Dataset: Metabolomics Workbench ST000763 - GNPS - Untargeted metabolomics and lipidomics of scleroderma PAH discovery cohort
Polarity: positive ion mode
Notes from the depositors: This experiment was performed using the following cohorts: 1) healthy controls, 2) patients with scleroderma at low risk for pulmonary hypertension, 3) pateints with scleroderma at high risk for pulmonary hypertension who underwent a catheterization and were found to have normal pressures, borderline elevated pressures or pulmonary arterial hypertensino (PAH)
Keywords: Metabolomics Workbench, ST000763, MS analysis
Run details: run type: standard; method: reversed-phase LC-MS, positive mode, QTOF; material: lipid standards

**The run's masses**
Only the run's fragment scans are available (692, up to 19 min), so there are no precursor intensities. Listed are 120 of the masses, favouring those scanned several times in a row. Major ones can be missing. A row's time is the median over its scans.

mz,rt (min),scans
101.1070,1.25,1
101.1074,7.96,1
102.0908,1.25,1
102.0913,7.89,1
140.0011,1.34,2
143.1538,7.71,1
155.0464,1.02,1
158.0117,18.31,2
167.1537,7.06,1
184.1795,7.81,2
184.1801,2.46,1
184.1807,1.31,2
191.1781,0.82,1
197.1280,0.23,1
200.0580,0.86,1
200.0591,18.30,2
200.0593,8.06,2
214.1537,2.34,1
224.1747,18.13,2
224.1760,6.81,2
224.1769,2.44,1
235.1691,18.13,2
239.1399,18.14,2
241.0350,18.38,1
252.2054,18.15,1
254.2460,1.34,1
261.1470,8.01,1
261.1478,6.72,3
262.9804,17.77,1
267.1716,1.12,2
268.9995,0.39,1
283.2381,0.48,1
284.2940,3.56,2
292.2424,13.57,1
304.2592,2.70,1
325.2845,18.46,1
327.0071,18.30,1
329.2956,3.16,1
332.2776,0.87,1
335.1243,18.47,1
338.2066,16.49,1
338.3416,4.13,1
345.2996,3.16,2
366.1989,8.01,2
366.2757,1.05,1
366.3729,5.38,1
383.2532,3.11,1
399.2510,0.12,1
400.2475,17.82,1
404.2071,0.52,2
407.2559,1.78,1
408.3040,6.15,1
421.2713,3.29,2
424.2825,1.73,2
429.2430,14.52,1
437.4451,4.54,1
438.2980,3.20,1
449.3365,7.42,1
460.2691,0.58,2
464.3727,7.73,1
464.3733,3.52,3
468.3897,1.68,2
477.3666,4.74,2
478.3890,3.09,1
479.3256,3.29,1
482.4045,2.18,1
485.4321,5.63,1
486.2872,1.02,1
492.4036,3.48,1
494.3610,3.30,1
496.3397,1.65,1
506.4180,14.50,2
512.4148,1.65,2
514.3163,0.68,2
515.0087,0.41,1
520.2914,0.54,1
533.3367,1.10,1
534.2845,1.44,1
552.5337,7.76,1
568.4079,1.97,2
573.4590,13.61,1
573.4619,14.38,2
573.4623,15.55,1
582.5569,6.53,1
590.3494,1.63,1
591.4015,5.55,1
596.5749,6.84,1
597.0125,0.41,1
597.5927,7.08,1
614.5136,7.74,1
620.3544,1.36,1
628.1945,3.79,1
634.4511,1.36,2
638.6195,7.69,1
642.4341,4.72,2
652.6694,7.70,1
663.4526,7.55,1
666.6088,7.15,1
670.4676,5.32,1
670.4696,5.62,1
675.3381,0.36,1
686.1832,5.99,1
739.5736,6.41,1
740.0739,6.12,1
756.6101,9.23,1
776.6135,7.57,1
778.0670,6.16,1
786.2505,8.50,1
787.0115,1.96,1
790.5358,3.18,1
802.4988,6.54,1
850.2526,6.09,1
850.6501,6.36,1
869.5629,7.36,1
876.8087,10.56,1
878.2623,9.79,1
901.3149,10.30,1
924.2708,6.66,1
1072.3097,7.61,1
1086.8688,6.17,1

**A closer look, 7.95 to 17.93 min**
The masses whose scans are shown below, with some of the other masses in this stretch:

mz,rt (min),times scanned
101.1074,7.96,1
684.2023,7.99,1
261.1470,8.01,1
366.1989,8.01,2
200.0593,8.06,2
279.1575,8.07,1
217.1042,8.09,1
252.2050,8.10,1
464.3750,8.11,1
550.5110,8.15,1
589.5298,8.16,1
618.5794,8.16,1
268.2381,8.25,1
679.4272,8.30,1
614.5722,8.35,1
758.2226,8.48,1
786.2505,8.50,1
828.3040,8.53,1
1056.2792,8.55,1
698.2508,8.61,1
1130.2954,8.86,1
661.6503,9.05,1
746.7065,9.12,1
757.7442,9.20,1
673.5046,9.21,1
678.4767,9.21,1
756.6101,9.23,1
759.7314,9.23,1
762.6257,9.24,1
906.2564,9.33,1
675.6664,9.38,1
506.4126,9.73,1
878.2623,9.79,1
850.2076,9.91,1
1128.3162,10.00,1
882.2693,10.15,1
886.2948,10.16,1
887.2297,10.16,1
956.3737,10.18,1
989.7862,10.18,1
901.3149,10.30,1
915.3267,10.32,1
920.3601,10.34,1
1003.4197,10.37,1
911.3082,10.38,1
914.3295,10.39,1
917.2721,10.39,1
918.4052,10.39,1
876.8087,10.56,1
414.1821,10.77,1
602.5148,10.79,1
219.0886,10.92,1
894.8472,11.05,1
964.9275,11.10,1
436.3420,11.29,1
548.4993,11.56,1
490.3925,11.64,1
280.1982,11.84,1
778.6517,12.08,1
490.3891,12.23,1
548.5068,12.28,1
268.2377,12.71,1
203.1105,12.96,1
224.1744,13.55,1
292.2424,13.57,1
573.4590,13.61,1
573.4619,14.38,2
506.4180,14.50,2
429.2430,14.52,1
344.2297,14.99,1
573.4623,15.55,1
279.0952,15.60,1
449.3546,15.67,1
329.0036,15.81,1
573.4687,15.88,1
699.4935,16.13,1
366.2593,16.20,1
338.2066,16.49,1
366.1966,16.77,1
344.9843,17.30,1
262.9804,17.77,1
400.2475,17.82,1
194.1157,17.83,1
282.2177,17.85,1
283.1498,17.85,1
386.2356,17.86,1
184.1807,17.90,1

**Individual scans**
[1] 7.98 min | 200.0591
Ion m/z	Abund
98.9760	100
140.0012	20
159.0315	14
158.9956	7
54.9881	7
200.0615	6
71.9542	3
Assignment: Reads as calcium adduct ion (CaC7H14NO3+). Confidence 0.58.

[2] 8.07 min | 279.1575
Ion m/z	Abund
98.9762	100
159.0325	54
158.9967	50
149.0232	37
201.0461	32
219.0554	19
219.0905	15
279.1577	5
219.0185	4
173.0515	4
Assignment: Reads as calcium adduct ion (CaC10H27N2O4+). Confidence 0.73.

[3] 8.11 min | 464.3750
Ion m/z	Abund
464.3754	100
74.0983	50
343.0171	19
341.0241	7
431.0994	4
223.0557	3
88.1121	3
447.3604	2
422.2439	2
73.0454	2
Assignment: Tentative composition C28H50NO4+. This scan alone may not settle the call.

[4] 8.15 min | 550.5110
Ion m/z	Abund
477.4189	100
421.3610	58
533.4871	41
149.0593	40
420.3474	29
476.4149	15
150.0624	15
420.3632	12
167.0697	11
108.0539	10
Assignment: Tentative composition C35H66NO3+. What was isolated is the M+2 isotope of that ion. Confidence 0.77.

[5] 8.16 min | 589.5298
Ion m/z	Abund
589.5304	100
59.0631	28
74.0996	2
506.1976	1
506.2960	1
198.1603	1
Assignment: The ion is C37H69N2O3+. Another ion of the same compound would help confirm this.

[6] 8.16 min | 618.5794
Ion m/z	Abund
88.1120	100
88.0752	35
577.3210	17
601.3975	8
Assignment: Probably Cer 38:0;O2, C38H77NO3, as [M+Na]+. Another ion of the same compound would help confirm this. Confidence 0.71.
Fragment ions:
- 88.1120 = C5H14N+
- 88.0752 = C4H10NO+

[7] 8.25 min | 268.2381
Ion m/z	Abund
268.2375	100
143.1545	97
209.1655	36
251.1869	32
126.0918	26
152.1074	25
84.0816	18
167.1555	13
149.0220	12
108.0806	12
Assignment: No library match. No formula scored well. Neutral losses: C3H9N to 209.1655. Small ions: 167.1555 C10H19N2+, 143.1545 C8H19N2+, 108.0806 C7H10N+, 84.0816 C5H10N+. Commonly read as 84.0816 (lysine or pipecolate immonium), though other structures fit.

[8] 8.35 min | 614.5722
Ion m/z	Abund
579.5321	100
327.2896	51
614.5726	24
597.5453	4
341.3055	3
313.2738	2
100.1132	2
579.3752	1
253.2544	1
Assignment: [M+NH4]+ of DG 17:0_17:0, C37H72O5 (rule-based lipid annotation).
Fragment ions:
- 614.5726 = precursor
- 579.5321 = C37H71O4+ (loss of H2O + NH3)
- 327.2896 = C20H39O3+

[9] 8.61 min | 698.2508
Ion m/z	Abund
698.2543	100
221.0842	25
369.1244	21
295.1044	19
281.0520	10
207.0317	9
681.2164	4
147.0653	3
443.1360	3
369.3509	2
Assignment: Reads as siloxane background ion. Confidence 0.95.

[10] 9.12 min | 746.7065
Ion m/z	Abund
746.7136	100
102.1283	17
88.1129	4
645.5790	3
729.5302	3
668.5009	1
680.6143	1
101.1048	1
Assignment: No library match. Ranked ion formulas (unconfirmed): C48H92NO4+ 0.12. Small ions: 102.1283 C6H16N+, 88.1129 C5H14N+.

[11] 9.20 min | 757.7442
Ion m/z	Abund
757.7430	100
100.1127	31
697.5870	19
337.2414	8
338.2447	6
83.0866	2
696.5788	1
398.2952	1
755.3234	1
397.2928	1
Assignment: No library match. No formula scored well. Small ions: 100.1127 C6H14N+, 83.0866 C6H11+.

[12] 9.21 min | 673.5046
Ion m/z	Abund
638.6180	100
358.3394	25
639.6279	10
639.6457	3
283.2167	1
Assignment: Reads as inorganic or metal-containing ion. This scan alone may not settle the call. Confidence 0.75.

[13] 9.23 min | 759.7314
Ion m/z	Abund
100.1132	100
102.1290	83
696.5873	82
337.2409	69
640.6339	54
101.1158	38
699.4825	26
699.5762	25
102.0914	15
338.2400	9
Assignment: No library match. No formula scored well. Small ions: 100.1132 C6H14N+.

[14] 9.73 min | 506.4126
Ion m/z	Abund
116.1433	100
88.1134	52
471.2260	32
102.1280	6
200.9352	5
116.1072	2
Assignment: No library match. No formula scored well. Small ions: 116.1433 C7H18N+, 102.1280 C6H16N+.

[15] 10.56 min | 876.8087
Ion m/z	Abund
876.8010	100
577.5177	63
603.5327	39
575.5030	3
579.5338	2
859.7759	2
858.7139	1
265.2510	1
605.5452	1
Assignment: Likely formula C55H102O6 ([M+NH4]+, ion C55H106NO6+). Confidence 1.00. Class: Glycerolipids.
Fragment ions:
- 876.8010 = precursor
- 603.5327 = C39H71O4+
- 577.5177 = C37H69O4+
- 575.5030 = C37H67O4+

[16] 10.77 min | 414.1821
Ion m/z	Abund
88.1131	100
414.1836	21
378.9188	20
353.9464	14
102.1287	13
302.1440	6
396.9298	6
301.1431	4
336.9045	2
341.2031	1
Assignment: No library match. Ranked ion formulas (unconfirmed): C16H34NO7P2+ 0.08. Small ions: 102.1287 C6H16N+, 88.1131 C5H14N+.

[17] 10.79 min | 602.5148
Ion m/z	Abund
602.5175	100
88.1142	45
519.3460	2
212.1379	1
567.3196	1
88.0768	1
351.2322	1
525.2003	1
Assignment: Tentative composition C38H68NO4+.

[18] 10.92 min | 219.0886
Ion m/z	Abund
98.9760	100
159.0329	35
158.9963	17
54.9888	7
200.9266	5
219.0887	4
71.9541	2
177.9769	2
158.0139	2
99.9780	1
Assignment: Reads as metal adduct ion. Confidence 0.71.

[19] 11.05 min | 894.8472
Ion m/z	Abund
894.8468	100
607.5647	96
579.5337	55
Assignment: Likely formula C56H108O6 ([M+NH4]+, ion C56H112NO6+). Confidence 0.99.
Fragment ions:
- 894.8468 = precursor
- 607.5647 = C39H75O4+
- 579.5337 = C37H71O4+

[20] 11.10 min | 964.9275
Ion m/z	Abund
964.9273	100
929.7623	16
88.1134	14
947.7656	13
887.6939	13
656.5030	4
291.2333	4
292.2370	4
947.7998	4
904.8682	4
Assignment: Tentative composition C61H122NO6+.

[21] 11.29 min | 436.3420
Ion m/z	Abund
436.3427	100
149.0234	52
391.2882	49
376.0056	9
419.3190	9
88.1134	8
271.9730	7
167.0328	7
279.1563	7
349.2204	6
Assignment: The ion is C26H46NO4+. This scan alone may not settle the call.

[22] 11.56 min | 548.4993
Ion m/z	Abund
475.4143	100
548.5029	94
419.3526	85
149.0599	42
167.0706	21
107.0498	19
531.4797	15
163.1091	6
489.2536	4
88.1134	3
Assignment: [M+NH4]+ of C35H62O3; probably Irganox 1076, CCCCCCCCCCCCCCCCCCOC(=O)CCc1cc(C(C)(C)C)c(O)c(C(C)(C)C)c1 or a near isomer. Confidence 0.87.
Fragment ions:
- 548.5029 = precursor
- 531.4797 = C35H63O3+ (loss of NH3)
- 475.4143 = C31H55O3+ (loss of C4H11N)
- 419.3526 = C27H47O3+ (loss of C8H19N)
- 167.0706 = C9H11O3+
- 149.0599 = C9H9O2+
- 107.0498 = C7H7O+
Possible structures for C35H62O3 [M+NH4]+ (probability):
- 0.45 Irganox 1076, CCCCCCCCCCCCCCCCCCOC(=O)CCc1cc(C(C)(C)C)c(O)c(C(C)(C)C)c1
- 0.03 octadecyl 3-(2,3-ditert-butyl-4-hydroxyphenyl)propanoate, CCCCCCCCCCCCCCCCCCOC(=O)CCc1ccc(O)c(C(C)(C)C)c1C(C)(C)C
- 0.52 something else

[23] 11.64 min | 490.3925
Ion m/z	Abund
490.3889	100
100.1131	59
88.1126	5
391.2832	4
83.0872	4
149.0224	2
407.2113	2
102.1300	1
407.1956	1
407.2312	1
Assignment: Likely formula C30H51NO4 ([M+H]+, ion C30H52NO4+). Confidence 0.87.
Fragment ions:
- 490.3889 = precursor
- 391.2832 = C24H39O4+ (loss of C6H13N)
- 149.0224 = C8H5O3+
- 100.1131 = C6H14N+
- 88.1126 = C5H14N+

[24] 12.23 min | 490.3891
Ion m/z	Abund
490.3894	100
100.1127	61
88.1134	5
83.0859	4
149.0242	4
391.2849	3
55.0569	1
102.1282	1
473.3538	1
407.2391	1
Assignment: Likely formula C30H51NO4 ([M+H]+, ion C30H52NO4+). Confidence 0.87.
Fragment ions:
- 490.3894 = precursor
- 391.2849 = C24H39O4+ (loss of C6H13N)
- 149.0242 = C8H5O3+
- 100.1127 = C6H14N+
- 83.0859 = C6H11+

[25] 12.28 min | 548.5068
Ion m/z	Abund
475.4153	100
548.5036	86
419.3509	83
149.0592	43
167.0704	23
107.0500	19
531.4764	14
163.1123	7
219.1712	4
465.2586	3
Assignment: [M+NH4]+ of C35H62O3; probably Irganox 1076, CCCCCCCCCCCCCCCCCCOC(=O)CCc1cc(C(C)(C)C)c(O)c(C(C)(C)C)c1 or a near isomer. Confidence 0.90. Class: Fatty Acyls.
Fragment ions:
- 548.5036 = precursor
- 531.4764 = C35H63O3+ (loss of NH3)
- 475.4153 = C31H55O3+ (loss of C4H11N)
- 419.3509 = C27H47O3+ (loss of C8H19N)
- 167.0704 = C9H11O3+
- 163.1123 = C11H15O+
- 149.0592 = C9H9O2+
- 107.0500 = C7H7O+
Possible structures for C35H62O3 [M+NH4]+ (probability):
- 0.41 Irganox 1076, CCCCCCCCCCCCCCCCCCOC(=O)CCc1cc(C(C)(C)C)c(O)c(C(C)(C)C)c1
- 0.59 something else

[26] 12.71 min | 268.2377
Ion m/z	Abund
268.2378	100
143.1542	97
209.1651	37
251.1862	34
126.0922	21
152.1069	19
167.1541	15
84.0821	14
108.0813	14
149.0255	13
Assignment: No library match. No formula scored well. Neutral losses: C3H9N to 209.1651. Small ions: 167.1541 C10H19N2+, 143.1542 C8H19N2+, 126.0922 C7H12NO+, 108.0813 C7H10N+.

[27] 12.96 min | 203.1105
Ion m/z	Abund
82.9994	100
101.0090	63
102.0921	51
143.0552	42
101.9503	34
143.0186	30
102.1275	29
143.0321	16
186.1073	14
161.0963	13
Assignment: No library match. No formula scored well.

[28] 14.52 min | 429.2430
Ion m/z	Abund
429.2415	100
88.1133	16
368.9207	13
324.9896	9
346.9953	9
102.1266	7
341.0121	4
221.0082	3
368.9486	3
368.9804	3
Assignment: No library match. No formula scored well. Small ions: 102.1266 C6H16N+, 88.1133 C5H14N+.

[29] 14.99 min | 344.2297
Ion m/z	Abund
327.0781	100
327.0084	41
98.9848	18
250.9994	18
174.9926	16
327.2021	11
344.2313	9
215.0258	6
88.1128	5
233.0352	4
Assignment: Tentative composition C14H34NO8+. This spectrum alone may not be enough to confirm it. Some main peaks are unassigned, so the spectrum may be mixed.

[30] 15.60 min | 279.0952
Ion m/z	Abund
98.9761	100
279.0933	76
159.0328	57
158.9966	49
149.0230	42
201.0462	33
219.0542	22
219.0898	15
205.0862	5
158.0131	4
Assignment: The ion is C18H16OP+. Some main peaks are unassigned, so the spectrum may be mixed.

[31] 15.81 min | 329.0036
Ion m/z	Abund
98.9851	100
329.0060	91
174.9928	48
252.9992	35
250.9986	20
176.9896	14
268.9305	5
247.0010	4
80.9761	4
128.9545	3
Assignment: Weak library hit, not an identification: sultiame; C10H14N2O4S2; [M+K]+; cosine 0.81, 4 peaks. No formula scored well.

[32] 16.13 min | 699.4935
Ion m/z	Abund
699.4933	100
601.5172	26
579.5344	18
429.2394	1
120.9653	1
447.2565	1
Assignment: Likely formula C37H73O8P ([M+Na]+, ion C37H73NaO8P+). Confidence 0.80. Class: Glycerophospholipids.
Fragment ions:
- 699.4933 = precursor
- 601.5172 = C37H70NaO4+ (loss of H3PO4)
- 579.5344 = C35H72NaO4+ (loss of C2HO4P)

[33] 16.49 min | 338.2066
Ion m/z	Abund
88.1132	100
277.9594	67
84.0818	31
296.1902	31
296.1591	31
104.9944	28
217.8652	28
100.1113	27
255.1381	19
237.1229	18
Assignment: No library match. No formula scored well. Neutral losses: C3H6 to 296.1591. Small ions: 100.1113 C6H14N+, 88.1132 C5H14N+, 84.0818 C5H10N+. Commonly read as 84.0818 (lysine or pipecolate immonium), though other structures fit.

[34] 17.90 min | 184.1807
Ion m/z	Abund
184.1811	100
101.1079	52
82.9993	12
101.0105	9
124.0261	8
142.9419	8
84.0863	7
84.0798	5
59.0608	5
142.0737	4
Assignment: The ion is C10H22N3+. Another ion of the same compound would help confirm this. Confidence 0.90.
Fragment ions:
- 184.1811 = precursor
- 101.1079 = C5H13N2+ (loss of C5H9N)
- 84.0798 = C5H10N+ (loss of C5H12N2)
- 59.0608 = C2H7N2+ (loss of C8H15N)

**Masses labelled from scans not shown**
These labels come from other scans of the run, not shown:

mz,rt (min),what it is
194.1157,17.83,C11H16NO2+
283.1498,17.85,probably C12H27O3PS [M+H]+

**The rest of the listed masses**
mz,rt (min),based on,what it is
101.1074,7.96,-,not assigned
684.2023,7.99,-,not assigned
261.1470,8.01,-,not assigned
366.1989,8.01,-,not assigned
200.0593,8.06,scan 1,probably a calcium adduct ion
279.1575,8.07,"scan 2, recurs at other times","probably a calcium adduct ion (perhaps background, or a peak's tail)"
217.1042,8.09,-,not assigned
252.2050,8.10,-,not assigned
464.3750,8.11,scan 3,tentatively C28H50NO4+
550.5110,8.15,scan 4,perhaps an isotope peak of C35H66NO3+
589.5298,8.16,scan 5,probably C37H69N2O3+
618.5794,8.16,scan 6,"likely Cer 38:0;O2, C38H77NO3 [M+Na]+"
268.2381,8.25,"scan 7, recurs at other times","not assigned (perhaps background, or a peak's tail)"
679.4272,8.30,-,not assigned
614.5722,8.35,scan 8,"DG 17:0_17:0, C37H72O5 [M+NH4]+"
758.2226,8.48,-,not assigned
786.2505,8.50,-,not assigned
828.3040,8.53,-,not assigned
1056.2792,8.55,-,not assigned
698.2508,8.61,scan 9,probably a siloxane background ion
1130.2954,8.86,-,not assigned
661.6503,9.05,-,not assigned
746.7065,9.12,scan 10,not assigned
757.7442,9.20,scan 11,not assigned
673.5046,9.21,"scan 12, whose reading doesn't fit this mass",not assigned
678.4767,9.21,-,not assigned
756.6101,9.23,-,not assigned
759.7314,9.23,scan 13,not assigned
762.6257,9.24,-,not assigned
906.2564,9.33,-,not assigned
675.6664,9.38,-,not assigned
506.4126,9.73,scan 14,not assigned
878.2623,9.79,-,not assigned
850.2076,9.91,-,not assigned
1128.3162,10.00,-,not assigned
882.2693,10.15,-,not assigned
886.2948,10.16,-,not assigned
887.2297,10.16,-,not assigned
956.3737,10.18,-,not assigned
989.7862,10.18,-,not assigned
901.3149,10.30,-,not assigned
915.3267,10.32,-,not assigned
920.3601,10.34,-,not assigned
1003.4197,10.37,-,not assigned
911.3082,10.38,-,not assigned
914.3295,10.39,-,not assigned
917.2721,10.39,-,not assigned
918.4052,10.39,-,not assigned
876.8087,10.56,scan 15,probably C55H102O6 [M+NH4]+
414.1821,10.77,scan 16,not assigned
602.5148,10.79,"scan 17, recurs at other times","tentatively C38H68NO4+ (perhaps background, or a peak's tail)"
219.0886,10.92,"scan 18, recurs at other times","probably a metal adduct ion (perhaps background, or a peak's tail)"
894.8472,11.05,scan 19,probably C56H108O6 [M+NH4]+
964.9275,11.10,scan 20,tentatively C61H122NO6+
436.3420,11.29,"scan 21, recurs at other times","probably C26H46NO4+ (perhaps background, or a peak's tail)"
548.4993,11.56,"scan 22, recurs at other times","likely Irganox 1076 or an isomer, C35H62O3 [M+NH4]+, usually a lab contaminant (perhaps background, or a peak's tail)"
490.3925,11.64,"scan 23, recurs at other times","probably C30H51NO4 [M+H]+ (perhaps background, or a peak's tail)"
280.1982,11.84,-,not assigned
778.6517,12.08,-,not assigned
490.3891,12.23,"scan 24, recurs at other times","probably C30H51NO4 [M+H]+ (perhaps background, or a peak's tail)"
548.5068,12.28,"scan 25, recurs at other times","likely Irganox 1076 or an isomer, C35H62O3 [M+NH4]+, usually a lab contaminant (perhaps background, or a peak's tail)"
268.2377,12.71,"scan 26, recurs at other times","not assigned (perhaps background, or a peak's tail)"
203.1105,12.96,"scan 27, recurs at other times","not assigned (perhaps background, or a peak's tail)"
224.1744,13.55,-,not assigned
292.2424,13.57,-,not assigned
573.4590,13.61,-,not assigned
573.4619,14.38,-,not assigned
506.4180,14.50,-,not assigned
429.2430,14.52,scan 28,not assigned
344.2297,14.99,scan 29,tentatively C14H34NO8+ (the spectrum may be mixed)
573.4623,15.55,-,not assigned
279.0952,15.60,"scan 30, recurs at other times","probably C18H16OP+ (the spectrum may be mixed) (perhaps background, or a peak's tail)"
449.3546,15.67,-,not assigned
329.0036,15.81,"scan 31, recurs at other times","not assigned (perhaps background, or a peak's tail)"
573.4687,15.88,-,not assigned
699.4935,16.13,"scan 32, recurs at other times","probably C37H73O8P [M+Na]+ (perhaps background, or a peak's tail)"
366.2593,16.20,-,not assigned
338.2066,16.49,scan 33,not assigned
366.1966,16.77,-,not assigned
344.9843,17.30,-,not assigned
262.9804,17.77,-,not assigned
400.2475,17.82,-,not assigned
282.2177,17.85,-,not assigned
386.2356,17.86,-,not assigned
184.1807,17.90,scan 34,probably C10H22N3+